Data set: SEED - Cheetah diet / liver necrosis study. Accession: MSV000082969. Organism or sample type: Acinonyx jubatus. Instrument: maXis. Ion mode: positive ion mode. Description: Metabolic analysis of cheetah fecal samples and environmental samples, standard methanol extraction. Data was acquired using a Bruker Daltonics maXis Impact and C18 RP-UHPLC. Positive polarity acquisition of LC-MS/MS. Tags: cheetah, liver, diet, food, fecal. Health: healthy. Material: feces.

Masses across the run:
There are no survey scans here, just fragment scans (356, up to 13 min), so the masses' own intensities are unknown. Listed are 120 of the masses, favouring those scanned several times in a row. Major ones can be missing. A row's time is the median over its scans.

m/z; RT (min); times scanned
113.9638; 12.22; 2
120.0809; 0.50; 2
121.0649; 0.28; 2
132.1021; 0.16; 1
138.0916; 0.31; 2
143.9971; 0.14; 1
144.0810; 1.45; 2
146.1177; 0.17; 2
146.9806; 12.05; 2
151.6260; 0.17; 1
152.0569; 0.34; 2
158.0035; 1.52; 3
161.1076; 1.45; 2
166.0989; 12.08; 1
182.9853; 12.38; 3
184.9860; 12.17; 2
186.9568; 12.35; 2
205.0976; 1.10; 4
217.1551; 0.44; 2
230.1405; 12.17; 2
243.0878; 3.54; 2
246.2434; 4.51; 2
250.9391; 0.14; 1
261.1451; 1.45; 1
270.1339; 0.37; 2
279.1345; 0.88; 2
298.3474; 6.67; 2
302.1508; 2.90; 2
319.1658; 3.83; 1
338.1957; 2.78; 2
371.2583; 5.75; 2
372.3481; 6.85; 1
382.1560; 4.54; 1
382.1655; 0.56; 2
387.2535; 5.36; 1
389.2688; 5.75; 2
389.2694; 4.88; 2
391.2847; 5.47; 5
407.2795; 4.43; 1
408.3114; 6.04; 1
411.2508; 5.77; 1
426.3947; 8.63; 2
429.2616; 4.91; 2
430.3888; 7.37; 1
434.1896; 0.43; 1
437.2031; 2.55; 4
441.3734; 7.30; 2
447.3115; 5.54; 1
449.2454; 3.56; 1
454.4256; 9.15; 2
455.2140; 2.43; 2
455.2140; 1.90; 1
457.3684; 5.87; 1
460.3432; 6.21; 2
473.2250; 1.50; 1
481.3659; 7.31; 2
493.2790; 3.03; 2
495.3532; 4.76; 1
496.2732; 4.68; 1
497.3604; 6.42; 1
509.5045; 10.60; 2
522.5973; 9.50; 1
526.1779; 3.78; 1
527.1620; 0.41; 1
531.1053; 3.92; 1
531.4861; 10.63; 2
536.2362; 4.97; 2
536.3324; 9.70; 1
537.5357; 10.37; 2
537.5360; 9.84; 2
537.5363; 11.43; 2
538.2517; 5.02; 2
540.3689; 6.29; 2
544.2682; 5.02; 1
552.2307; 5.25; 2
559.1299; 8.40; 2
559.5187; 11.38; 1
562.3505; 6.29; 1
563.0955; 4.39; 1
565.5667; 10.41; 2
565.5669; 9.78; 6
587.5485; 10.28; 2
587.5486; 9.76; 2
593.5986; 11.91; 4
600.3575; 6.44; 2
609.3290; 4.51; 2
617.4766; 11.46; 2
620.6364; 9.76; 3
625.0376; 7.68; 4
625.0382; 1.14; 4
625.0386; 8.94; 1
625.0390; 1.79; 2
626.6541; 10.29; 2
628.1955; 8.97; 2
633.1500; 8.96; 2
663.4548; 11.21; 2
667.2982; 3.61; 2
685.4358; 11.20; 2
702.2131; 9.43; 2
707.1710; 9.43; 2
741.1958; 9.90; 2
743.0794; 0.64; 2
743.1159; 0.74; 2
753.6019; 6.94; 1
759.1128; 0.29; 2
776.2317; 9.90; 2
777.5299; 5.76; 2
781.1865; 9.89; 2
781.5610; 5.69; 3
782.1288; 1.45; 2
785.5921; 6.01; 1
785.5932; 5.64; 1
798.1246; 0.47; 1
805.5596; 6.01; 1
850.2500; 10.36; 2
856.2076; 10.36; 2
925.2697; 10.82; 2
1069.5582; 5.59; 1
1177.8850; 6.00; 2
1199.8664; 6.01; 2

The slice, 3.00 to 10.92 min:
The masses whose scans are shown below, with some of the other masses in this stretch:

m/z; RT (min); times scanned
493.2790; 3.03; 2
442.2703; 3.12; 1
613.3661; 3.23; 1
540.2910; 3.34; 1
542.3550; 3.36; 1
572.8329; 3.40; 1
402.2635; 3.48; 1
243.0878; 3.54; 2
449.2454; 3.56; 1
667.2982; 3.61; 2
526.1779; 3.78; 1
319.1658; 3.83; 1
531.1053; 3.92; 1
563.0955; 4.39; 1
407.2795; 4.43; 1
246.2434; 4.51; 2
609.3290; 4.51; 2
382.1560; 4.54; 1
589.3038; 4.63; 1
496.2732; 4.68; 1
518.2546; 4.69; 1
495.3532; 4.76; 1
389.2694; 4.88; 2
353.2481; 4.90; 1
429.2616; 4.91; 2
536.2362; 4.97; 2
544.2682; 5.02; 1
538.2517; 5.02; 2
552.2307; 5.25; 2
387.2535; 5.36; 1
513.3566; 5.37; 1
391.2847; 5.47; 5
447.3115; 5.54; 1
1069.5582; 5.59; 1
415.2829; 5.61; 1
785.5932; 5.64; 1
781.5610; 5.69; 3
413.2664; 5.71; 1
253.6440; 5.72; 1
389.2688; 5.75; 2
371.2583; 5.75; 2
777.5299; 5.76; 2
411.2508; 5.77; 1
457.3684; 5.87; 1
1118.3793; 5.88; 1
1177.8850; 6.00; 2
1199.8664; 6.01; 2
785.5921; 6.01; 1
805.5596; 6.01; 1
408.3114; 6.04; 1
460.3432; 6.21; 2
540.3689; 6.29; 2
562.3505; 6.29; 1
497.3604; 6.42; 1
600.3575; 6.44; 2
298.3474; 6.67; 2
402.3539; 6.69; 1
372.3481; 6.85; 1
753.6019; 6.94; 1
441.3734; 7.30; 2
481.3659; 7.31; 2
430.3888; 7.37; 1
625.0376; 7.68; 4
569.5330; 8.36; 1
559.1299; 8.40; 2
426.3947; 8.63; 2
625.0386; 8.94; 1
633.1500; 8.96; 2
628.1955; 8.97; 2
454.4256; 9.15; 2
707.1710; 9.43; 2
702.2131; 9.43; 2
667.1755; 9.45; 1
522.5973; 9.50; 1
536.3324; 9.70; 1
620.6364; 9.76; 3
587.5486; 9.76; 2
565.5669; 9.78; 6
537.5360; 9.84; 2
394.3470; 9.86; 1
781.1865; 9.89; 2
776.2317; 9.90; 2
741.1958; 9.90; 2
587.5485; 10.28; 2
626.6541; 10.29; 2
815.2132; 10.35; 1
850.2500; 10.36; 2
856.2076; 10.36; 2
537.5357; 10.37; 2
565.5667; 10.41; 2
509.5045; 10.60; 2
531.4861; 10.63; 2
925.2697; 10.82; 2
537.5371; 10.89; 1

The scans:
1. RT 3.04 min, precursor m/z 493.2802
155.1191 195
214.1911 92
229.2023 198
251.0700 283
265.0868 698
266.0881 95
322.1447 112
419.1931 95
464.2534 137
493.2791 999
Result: [M+H]+ of C28H36N4O4; a weak lead is O=C1C2c3cc(ccc3OC2c2ccc(O)cc2)C2CC(O)=NCCCN1CCCCNCCCN2 or something close to it. (p = 0.51).
Candidates for C28H36N4O4 [M+H]+, with the chance of each:
O=C1C2c3cc(ccc3OC2c2ccc(O)cc2)C2CC(O)=NCCCN1CCCCNCCCN2, p=0.35
O=C1CC2NCCCNCCCCN(CCCN1)C(=O)C=Cc1ccc(O)c(c1)Oc1ccc2cc1, p=0.12
O=C1CC2NCCCNCCCCN(CCCN1)C(=O)C1c3c(cccc32)OC1c1ccc(O)cc1, p=0.11
O=C1CC2NCCCCNCCCN(CCCN1)C(=O)C1c3cc2ccc3OC1c1ccc(O)cc1, p=0.06
none of these, p=0.36
Peak formulas, by exact mass:
493.2791 C28H37N4O4+ (precursor)
322.1447 C20H20NO3+
265.0868 C17H13O3+
251.0700 C16H11O3+
229.2023 C11H25N4O+
214.1911 C11H24N3O+
155.1191 C8H15N2O+

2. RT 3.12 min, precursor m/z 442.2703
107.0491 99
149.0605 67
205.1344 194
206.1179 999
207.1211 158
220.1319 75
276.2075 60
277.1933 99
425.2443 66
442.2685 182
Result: Ion C25H36N3O4+, likely [M+H]+ of C25H35N3O4; structure open. (p = 0.87).
Candidates for C25H35N3O4 [M+H]+, with the chance of each:
NCCCCN(CCCNC(=O)CCc1ccc(O)cc1)C(=O)CCc1ccc(O)cc1 (in silico), p=0.11
O=C(CCc1ccc(O)cc1)NCCCCNCCCNC(=O)CCc1ccc(O)cc1 (in silico), p=0.05
none of these, p=0.84
Peak formulas, by exact mass:
442.2685 C25H36N3O4+ (precursor)
425.2443 C25H33N2O4+ (NH3 lost)
276.2075 C16H26N3O+
206.1179 C12H16NO2+
205.1344 C12H17N2O+
149.0605 C9H9O2+
107.0491 C7H7O+

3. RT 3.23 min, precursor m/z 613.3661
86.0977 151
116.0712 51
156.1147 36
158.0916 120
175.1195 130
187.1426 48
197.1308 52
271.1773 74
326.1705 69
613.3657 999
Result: Ion C27H49N8O8+, likely [M+H]+ of C27H48N8O8; structure open. (p = 0.91).
Peak formulas, by exact mass:
613.3657 C27H49N8O8+ (precursor)
326.1705 C13H22N6O4+•
271.1773 C12H23N4O3+
175.1195 C6H15N4O2+
116.0712 C5H10NO2+

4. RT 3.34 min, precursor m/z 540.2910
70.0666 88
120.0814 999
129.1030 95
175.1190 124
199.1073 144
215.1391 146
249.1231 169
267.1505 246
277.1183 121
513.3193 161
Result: Fragments with one fitting formula: 129.1030 C6H13N2O+, 120.0814 C8H10N+. Commonly read as 120.0814 (phenylalanine immonium), though other structures fit.

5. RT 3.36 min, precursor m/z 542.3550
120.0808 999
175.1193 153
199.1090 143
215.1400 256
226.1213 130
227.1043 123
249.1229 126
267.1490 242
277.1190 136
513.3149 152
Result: Fragments with one fitting formula: 120.0808 C8H10N+. Commonly read as 120.0808 (phenylalanine immonium), though other structures fit.

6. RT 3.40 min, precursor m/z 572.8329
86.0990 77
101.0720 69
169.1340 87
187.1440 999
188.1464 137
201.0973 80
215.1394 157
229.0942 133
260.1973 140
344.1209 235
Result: Fragments with one fitting formula: 169.1340 C9H17N2O+.

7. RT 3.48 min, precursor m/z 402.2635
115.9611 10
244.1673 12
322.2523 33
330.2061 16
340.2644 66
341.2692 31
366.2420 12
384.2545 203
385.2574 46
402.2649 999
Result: Ion C24H36NO4+, likely [M+H]+ of C24H35NO4; structure open. (p = 0.86).
Peak formulas, by exact mass:
402.2649 C24H36NO4+ (precursor)
384.2545 C24H34NO3+ (H2O lost)
340.2644 C23H34NO+ (CH2O3 lost)
330.2061 C20H28NO3+ (C4H8O lost)

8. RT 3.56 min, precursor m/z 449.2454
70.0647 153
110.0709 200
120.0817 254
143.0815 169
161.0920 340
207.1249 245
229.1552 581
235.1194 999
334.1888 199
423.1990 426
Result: Reads as magnesium adduct ion (MgC17H37N4O8+). (p = 0.81)

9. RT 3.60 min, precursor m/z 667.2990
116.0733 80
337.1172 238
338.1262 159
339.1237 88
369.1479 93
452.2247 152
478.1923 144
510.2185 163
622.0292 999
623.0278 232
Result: Ion formula C34H43N4O10+; adduct and structure open. A better scan would help confirm this. Much of the strong signal is not assigned to this ion.

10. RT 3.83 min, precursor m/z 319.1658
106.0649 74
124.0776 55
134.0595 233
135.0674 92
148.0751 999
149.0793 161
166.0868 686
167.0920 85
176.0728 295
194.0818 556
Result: Best ion formula, uncertain: C17H23N2O4+. A better scan would help confirm this. (p = 0.68).
Peak formulas, by exact mass:
194.0818 C10H12NO3+
166.0868 C9H12NO2+
148.0751 C9H10NO+
134.0595 C8H8NO+
106.0649 C7H8N+

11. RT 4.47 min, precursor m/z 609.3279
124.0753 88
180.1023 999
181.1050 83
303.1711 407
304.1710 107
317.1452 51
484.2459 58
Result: Ion C33H45N4O7+, likely [M+H]+ of C33H44N4O7; structure open. (p = 0.87).
Peak formulas, by exact mass:
484.2459 C26H34N3O6+
317.1452 C12H21N4O6+
304.1710 C21H22NO+
303.1711 C17H23N2O3+
180.1023 C10H14NO2+
124.0753 C7H10NO+

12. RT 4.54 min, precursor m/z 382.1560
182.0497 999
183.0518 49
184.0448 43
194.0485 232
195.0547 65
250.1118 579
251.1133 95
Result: [M+H]+ of C16H23N5O4S, probably CSc1nc(NCC=C(C)C)c2ncn(C3OC(CO)C(O)C3O)c2n1. (p = 0.75).
Candidates for C16H23N5O4S [M+H]+, with the chance of each:
CSc1nc(NCC=C(C)C)c2ncn(C3OC(CO)C(O)C3O)c2n1, p=0.75
none of these, p=0.25
Peak formulas, by exact mass:
194.0485 C6H12NO4S+
182.0497 C6H8N5S+

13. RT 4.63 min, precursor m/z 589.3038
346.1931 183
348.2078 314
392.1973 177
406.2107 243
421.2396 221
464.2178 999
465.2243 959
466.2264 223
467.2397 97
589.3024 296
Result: Ion C33H41N4O6+, likely [M+H]+ of C33H40N4O6; structure open. (p = 0.86).
Candidates for C33H40N4O6 [M+H]+, with the chance of each:
CC=C1C(=CC2=NC(=Cc3[nH]c(CC4NC(=O)C(CC)=C4C)c(C)c3CCC(=O)O)C(CCC(=O)O)=C2C)NC(=O)C1C (in silico), p=0.13
none of these, p=0.87
Peak formulas, by exact mass:
589.3024 C33H41N4O6+ (precursor)
464.2178 C26H30N3O5+
406.2107 C21H30N2O6+•
392.1973 C23H26N3O3+
348.2078 C22H26N3O+

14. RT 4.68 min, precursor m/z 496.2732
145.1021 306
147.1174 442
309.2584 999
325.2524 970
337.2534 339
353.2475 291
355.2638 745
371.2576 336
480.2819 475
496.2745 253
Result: Best ion formula, uncertain: C26H42NO6S+. This ion alone may not settle the call. (p = 0.61).
Peak formulas, by exact mass:
496.2745 C26H42NO6S+ (precursor)
371.2576 C24H35O3+
355.2638 C24H35O2+
353.2475 C24H33O2+
337.2534 C24H33O+
325.2524 C23H33O+
309.2584 C23H33+
147.1174 C11H15+
145.1021 C11H13+

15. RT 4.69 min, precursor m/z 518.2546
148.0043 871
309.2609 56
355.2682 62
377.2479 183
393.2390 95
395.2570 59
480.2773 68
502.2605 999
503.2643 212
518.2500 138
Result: Best ion formula, uncertain: C26H41NNaO6S+. This ion alone may not settle the call.

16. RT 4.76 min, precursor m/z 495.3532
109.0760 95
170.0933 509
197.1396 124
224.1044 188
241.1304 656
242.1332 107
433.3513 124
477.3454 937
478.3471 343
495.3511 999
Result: Fragments with one fitting formula: 109.0760 C6H9N2+. Tentative formulas, best first: C26H47N4O5+ 0.45.

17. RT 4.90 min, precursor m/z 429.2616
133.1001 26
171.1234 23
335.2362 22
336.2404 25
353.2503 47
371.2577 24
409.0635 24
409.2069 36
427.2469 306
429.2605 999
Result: Ion formula C24H38NaO5+; adduct and structure open. A better scan would help confirm this.

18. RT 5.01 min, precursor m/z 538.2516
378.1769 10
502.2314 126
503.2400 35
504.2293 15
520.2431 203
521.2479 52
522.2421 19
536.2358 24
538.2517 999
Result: Best ion formula, uncertain: C30H34F2N3O4+. A better scan would help confirm this. (p = 0.72).
Candidates for C30H33F2N3O4 [M+H]+, with the chance of each:
CC(C)(O)c1ccc(CN2CCC(c3ccc4ncc(C5CCC(=O)NC5=O)cc4c3F)C(C)(O)C2)cc1F, p=0.20
Cc1cccc(C(F)F)c1Oc1ccc(C(C)(C)O)cc1-c1cn(C)c(=O)c2[nH]c(C(=O)NC(C)(C)C)cc12, p=0.05
none of these, p=0.75
Peak formulas, by exact mass:
538.2517 C30H34F2N3O4+ (precursor)
520.2431 C30H32F2N3O3+ (H2O lost)
504.2293 C29H31FN3O4+ (CH3F lost)
503.2400 C30H31F2N3O2+•
502.2314 C30H30F2N3O2+ (2 H2O lost)

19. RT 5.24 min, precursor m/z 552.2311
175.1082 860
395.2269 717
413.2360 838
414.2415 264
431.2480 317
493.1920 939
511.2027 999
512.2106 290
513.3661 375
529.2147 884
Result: Not annotated.

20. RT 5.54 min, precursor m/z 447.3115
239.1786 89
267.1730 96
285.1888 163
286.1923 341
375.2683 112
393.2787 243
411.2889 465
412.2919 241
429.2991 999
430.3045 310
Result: Ion formula C27H43O5+; adduct and structure open.

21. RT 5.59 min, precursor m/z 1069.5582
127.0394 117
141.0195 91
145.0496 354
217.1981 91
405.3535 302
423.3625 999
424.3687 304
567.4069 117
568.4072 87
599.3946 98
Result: [M+H]+ of C54H84O21; probably Soyasaponin bg, CC1=C(O)C(=O)CC(OC2CC(C)(C)CC3C4=CCC5C6(C)CCC(OC7OC(C(=O)O)C(O)C(O)C7OC7OC(CO)C(O)C(O)C7OC7OC(C)C(O)C(O)C7O)C(C)(CO)C6CCC5(C)C4(C)CCC23C)O1 or a near isomer. (p = 0.71).
Peak formulas, by exact mass:
599.3946 C36H55O7+
423.3625 C30H47O+
405.3535 C30H45+
145.0496 C6H9O4+
141.0195 C6H5O4+
127.0394 C6H7O3+

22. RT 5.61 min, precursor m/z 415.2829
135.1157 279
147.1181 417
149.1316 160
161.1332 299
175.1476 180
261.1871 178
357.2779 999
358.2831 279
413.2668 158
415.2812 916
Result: ChenoDeoxyCholic acid, CC(CCC(=O)O)C1CCC2C3C(O)CC4CC(O)CCC4(C)C3CCC12C or a close isomer (C24H40O4, [M+Na]+). (p = 0.91). Class: Steroids and steroid derivatives.
Peak formulas, by exact mass:
415.2812 C24H40NaO4+ (precursor)
357.2779 C22H38NaO2+ (C2H2O2 lost)
175.1476 C13H19+
161.1332 C12H17+

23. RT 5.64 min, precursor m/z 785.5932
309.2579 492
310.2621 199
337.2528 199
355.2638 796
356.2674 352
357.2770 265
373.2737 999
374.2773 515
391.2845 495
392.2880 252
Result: Comes out with scan 22, and together they fit one molecule, C24H40O4, as [M+Na]+ there and [2M+H]+ here. So this ion is probably C48H81O8+.
Peak formulas, by exact mass:
391.2845 C24H39O4+
373.2737 C24H37O3+
355.2638 C24H35O2+
337.2528 C24H33O+
309.2579 C23H33+

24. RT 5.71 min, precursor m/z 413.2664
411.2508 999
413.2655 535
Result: Ion formula C24H38NaO4+; adduct and structure open. A better scan would help confirm this.

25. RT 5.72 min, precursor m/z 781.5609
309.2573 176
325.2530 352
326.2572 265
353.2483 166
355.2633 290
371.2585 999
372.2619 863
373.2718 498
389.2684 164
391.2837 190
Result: Ion formula C48H77O8+; adduct and structure open.

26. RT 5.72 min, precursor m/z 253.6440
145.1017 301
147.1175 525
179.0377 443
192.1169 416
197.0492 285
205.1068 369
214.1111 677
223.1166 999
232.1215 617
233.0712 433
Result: No annotation.

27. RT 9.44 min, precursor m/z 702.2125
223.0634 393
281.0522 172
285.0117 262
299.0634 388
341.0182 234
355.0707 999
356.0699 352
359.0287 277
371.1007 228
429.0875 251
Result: Not annotated.

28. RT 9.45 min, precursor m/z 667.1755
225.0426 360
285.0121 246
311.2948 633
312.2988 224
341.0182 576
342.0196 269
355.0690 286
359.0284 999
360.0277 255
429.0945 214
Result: Unassigned.

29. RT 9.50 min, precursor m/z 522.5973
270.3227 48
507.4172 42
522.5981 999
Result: Ion formula C36H76N+; adduct and structure open. A better scan would help confirm this.

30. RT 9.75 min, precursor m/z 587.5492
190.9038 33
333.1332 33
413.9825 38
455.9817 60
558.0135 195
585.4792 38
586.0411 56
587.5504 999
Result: Ion formula C36H72N2NaO2+; adduct and structure open. This ion alone may not settle the call.

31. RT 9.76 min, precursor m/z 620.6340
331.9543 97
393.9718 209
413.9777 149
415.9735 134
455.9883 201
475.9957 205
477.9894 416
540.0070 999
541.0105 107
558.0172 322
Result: Reads as inorganic or metal-containing ion. A better scan would help confirm this. (p = 0.63)

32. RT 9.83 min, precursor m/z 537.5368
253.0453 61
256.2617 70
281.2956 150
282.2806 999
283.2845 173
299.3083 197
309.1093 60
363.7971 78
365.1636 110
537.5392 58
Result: [M+H]+ of C34H68N2O2; a weak lead is N-[2-(hexadecanoylamino)ethyl]hexadecanamide, CCCCCCCCCCCCCCCC(=O)NCCNC(=O)CCCCCCCCCCCCCCC or something close to it. (p = 0.63).
Peak formulas, by exact mass:
537.5392 C34H69N2O2+ (precursor)
282.2806 C18H36NO+
281.2956 C18H37N2+

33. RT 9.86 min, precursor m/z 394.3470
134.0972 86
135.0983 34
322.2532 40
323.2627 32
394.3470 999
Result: [M+H]+ of C28H43N, probably DODPA, CC(C)(C)CC(C)(C)c1ccc(Nc2ccc(C(C)(C)CC(C)(C)C)cc2)cc1. (p = 0.71).
Candidates for C28H43N [M+H]+, with the chance of each:
DODPA, CC(C)(C)CC(C)(C)c1ccc(Nc2ccc(C(C)(C)CC(C)(C)C)cc2)cc1, p=0.71
CCCCCC(C)(C)c1ccc(Nc2ccc(C(C)(C)CCCCC)cc2)cc1, p=0.12
CCC(C)(C)C(C)(C)c1ccc(Nc2ccc(C(C)(C)C(C)(C)CC)cc2)cc1, p=0.04
none of these, p=0.13
Peak formulas, by exact mass:
394.3470 C28H44N+ (precursor)
322.2532 C23H32N+ (C5H12 lost)
134.0972 C9H12N+

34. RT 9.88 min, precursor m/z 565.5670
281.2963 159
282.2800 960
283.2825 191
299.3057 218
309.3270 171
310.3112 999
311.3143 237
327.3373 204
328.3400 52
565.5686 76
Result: [M+H]+ of C36H72N2O2; probably N-[2-(hexadecanoylamino)ethyl]octadecanamide, CCCCCCCCCCCCCCCCCC(=O)NCCNC(=O)CCCCCCCCCCCCCCC or a near isomer. (p = 0.73).
Peak formulas, by exact mass:
565.5686 C36H73N2O2+ (precursor)
327.3373 C20H43N2O+
310.3112 C20H40NO+
309.3270 C20H41N2+
299.3057 C18H39N2O+
282.2800 C18H36NO+
281.2963 C18H37N2+

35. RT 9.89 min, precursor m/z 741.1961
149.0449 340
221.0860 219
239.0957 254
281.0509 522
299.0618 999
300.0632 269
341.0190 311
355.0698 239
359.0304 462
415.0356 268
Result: Fragments with one fitting formula: 149.0449 C5H9O5+.

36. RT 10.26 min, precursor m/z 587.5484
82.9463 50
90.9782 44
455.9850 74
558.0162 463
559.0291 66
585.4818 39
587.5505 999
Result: Reads as inorganic or metal-containing ion. A better scan would help confirm this. (p = 0.78)

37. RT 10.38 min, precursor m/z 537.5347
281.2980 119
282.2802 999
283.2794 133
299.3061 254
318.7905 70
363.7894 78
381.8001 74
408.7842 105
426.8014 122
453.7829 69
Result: [M+H]+ of C34H68N2O2; a weak lead is N-[2-(hexadecanoylamino)ethyl]hexadecanamide, CCCCCCCCCCCCCCCC(=O)NCCNC(=O)CCCCCCCCCCCCCCC or something close to it. (p = 0.65).
Peak formulas, by exact mass:
299.3061 C18H39N2O+
282.2802 C18H36NO+

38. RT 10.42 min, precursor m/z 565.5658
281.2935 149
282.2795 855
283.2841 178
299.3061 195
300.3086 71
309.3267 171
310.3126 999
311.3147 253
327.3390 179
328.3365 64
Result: Ion formula C36H73N2O2+; adduct and structure open.

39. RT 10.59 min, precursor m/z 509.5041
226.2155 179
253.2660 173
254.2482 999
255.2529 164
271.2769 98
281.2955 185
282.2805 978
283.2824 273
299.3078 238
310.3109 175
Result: [M+H]+ of C32H64N2O2; a weak lead is N-[2-(tetradecanoylamino)ethyl]hexadecanamide, CCCCCCCCCCCCCCCC(=O)NCCNC(=O)CCCCCCCCCCCCC or something close to it. A better scan would help confirm this. (p = 0.69).
Peak formulas, by exact mass:
310.3109 C20H40NO+
282.2805 C18H36NO+
281.2955 C18H37N2+
254.2482 C16H32NO+

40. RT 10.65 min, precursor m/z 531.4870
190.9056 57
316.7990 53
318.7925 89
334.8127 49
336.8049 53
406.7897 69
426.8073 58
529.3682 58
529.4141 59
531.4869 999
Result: Appears at about the same time as scan 39, and together they fit one molecule, C32H64N2O2, as [M+H]+ there and [M+Na]+ here. The ion is then C32H64N2NaO2+.

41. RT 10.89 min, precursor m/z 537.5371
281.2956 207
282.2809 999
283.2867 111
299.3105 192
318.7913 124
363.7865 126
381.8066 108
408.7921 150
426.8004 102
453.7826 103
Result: Ion formula C34H69N2O2+; adduct and structure open.

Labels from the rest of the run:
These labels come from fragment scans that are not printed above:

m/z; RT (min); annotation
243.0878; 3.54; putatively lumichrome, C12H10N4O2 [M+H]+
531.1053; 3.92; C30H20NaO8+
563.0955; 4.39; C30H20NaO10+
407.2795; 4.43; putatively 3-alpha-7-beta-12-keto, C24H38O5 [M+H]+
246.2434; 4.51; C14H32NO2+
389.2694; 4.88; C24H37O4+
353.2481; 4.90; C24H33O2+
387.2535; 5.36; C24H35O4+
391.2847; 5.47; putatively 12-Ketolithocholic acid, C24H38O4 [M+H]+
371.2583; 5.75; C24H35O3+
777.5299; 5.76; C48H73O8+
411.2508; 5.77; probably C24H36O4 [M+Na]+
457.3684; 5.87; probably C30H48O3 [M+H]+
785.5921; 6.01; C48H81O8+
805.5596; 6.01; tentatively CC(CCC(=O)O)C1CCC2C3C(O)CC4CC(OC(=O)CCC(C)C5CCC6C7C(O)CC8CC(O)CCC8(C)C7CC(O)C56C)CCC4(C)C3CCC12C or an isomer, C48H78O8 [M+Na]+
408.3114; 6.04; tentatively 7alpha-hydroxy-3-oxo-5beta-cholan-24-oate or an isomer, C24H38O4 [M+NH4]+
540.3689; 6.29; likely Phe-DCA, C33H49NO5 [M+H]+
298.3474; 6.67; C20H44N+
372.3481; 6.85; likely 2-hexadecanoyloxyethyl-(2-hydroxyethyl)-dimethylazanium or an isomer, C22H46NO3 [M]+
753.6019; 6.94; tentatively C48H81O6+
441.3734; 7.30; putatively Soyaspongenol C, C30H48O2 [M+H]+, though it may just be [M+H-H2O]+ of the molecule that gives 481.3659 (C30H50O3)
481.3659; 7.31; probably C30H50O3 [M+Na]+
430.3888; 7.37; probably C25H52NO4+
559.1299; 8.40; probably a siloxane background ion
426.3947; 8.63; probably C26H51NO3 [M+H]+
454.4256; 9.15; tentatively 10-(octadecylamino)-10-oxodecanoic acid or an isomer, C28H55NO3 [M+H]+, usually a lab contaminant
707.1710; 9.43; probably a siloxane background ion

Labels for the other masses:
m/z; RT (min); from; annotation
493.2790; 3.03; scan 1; tentatively O=C1C2c3cc(ccc3OC2c2ccc(O)cc2)C2CC(O)=NCCCN1CCCCNCCCN2 or an isomer, C28H36N4O4 [M+H]+
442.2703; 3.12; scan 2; probably C25H35N3O4 [M+H]+
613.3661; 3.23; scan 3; probably C27H48N8O8 [M+H]+
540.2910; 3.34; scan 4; unknown
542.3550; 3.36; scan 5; unknown
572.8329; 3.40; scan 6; unknown
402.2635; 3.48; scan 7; probably C24H35NO4 [M+H]+
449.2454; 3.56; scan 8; probably a magnesium adduct ion
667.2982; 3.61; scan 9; probably C34H43N4O10+ (the spectrum may be mixed)
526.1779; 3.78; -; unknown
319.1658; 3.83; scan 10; tentatively C17H23N2O4+
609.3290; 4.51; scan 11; probably C33H44N4O7 [M+H]+
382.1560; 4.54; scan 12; likely CSc1nc(NCC=C(C)C)c2ncn(C3OC(CO)C(O)C3O)c2n1, C16H23N5O4S [M+H]+
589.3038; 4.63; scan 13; probably C33H40N4O6 [M+H]+
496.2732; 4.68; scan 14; tentatively C26H42NO6S+
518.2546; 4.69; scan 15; tentatively C26H41NNaO6S+
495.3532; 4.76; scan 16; unknown
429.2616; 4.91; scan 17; probably C24H38NaO5+
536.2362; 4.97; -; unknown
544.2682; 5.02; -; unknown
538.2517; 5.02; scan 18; tentatively C30H34F2N3O4+
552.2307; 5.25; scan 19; unknown
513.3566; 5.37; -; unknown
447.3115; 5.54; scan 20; probably C27H43O5+
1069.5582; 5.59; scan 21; likely Soyasaponin bg or an isomer, C54H84O21 [M+H]+
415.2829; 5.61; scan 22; ChenoDeoxyCholic acid or an isomer, C24H40O4 [M+Na]+
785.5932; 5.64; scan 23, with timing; probably [2M+H]+ of the molecule that gives 415.2829 (ChenoDeoxyCholic acid or an isomer)
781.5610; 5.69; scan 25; probably C48H77O8+
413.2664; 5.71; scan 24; probably C24H38NaO4+
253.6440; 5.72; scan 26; unknown
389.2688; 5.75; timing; probably [M+H]+ of the molecule that gives 411.2508 (C24H36O4)
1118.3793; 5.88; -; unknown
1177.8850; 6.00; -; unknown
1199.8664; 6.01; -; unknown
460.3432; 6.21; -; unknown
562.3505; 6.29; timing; probably [M+Na]+ of the molecule that gives 540.3689 (likely Phe-DCA)
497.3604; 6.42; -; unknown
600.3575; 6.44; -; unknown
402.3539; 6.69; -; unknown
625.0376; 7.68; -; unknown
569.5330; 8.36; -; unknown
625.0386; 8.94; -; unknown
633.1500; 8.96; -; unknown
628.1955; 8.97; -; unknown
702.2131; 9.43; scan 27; unknown
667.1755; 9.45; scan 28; unknown
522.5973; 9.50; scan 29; probably C36H76N+
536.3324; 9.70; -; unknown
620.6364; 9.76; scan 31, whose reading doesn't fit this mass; unknown
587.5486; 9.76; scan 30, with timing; probably [M+Na]+ of the molecule that gives 565.5669 (likely N-[2-(hexadecanoylamino)ethyl]octadecanamide or an isomer), usually a lab contaminant
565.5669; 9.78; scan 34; likely N-[2-(hexadecanoylamino)ethyl]octadecanamide or an isomer, C36H72N2O2 [M+H]+, usually a lab contaminant
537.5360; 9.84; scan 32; tentatively N-[2-(hexadecanoylamino)ethyl]hexadecanamide or an isomer, C34H68N2O2 [M+H]+, usually a lab contaminant
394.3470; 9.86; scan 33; likely DODPA, C28H43N [M+H]+, usually a lab contaminant
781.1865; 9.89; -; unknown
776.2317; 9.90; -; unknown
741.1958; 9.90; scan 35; unknown
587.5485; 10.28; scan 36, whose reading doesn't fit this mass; unknown
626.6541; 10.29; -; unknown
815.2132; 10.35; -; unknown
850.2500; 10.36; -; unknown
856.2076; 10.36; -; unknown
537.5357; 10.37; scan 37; tentatively N-[2-(hexadecanoylamino)ethyl]hexadecanamide or an isomer, C34H68N2O2 [M+H]+, usually a lab contaminant
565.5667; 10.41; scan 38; probably C36H73N2O2+
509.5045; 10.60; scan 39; tentatively N-[2-(tetradecanoylamino)ethyl]hexadecanamide or an isomer, C32H64N2O2 [M+H]+, usually a lab contaminant
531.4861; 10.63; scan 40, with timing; probably [M+Na]+ of the molecule that gives 509.5045 (C32H64N2O2), usually a lab contaminant
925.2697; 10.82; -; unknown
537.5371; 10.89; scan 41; probably C34H69N2O2+

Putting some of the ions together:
- At 5.61 min, 2 masses probably come from one molecule, ChenoDeoxyCholic acid or an isomer (C24H40O4): 415.2829 [M+Na]+ and 785.5932 [2M+H]+.
- At 5.77 min, 2 masses probably come from one molecule, C24H36O4: 411.2508 [M+Na]+ and 389.2688 [M+H]+.
- At 6.29 min, 2 masses probably come from one molecule, likely Phe-DCA (C33H49NO5): 540.3689 [M+H]+ and 562.3505 [M+Na]+.
- At 9.78 min, 2 masses probably come from one molecule, likely N-[2-(hexadecanoylamino)ethyl]octadecanamide or an isomer (C36H72N2O2), usually a lab contaminant: 565.5669 [M+H]+ and 587.5486 [M+Na]+.
- At 10.60 min, 2 masses probably come from one molecule, tentatively N-[2-(tetradecanoylamino)ethyl]hexadecanamide or an isomer (C32H64N2O2), usually a lab contaminant: 509.5045 [M+H]+ and 531.4861 [M+Na]+.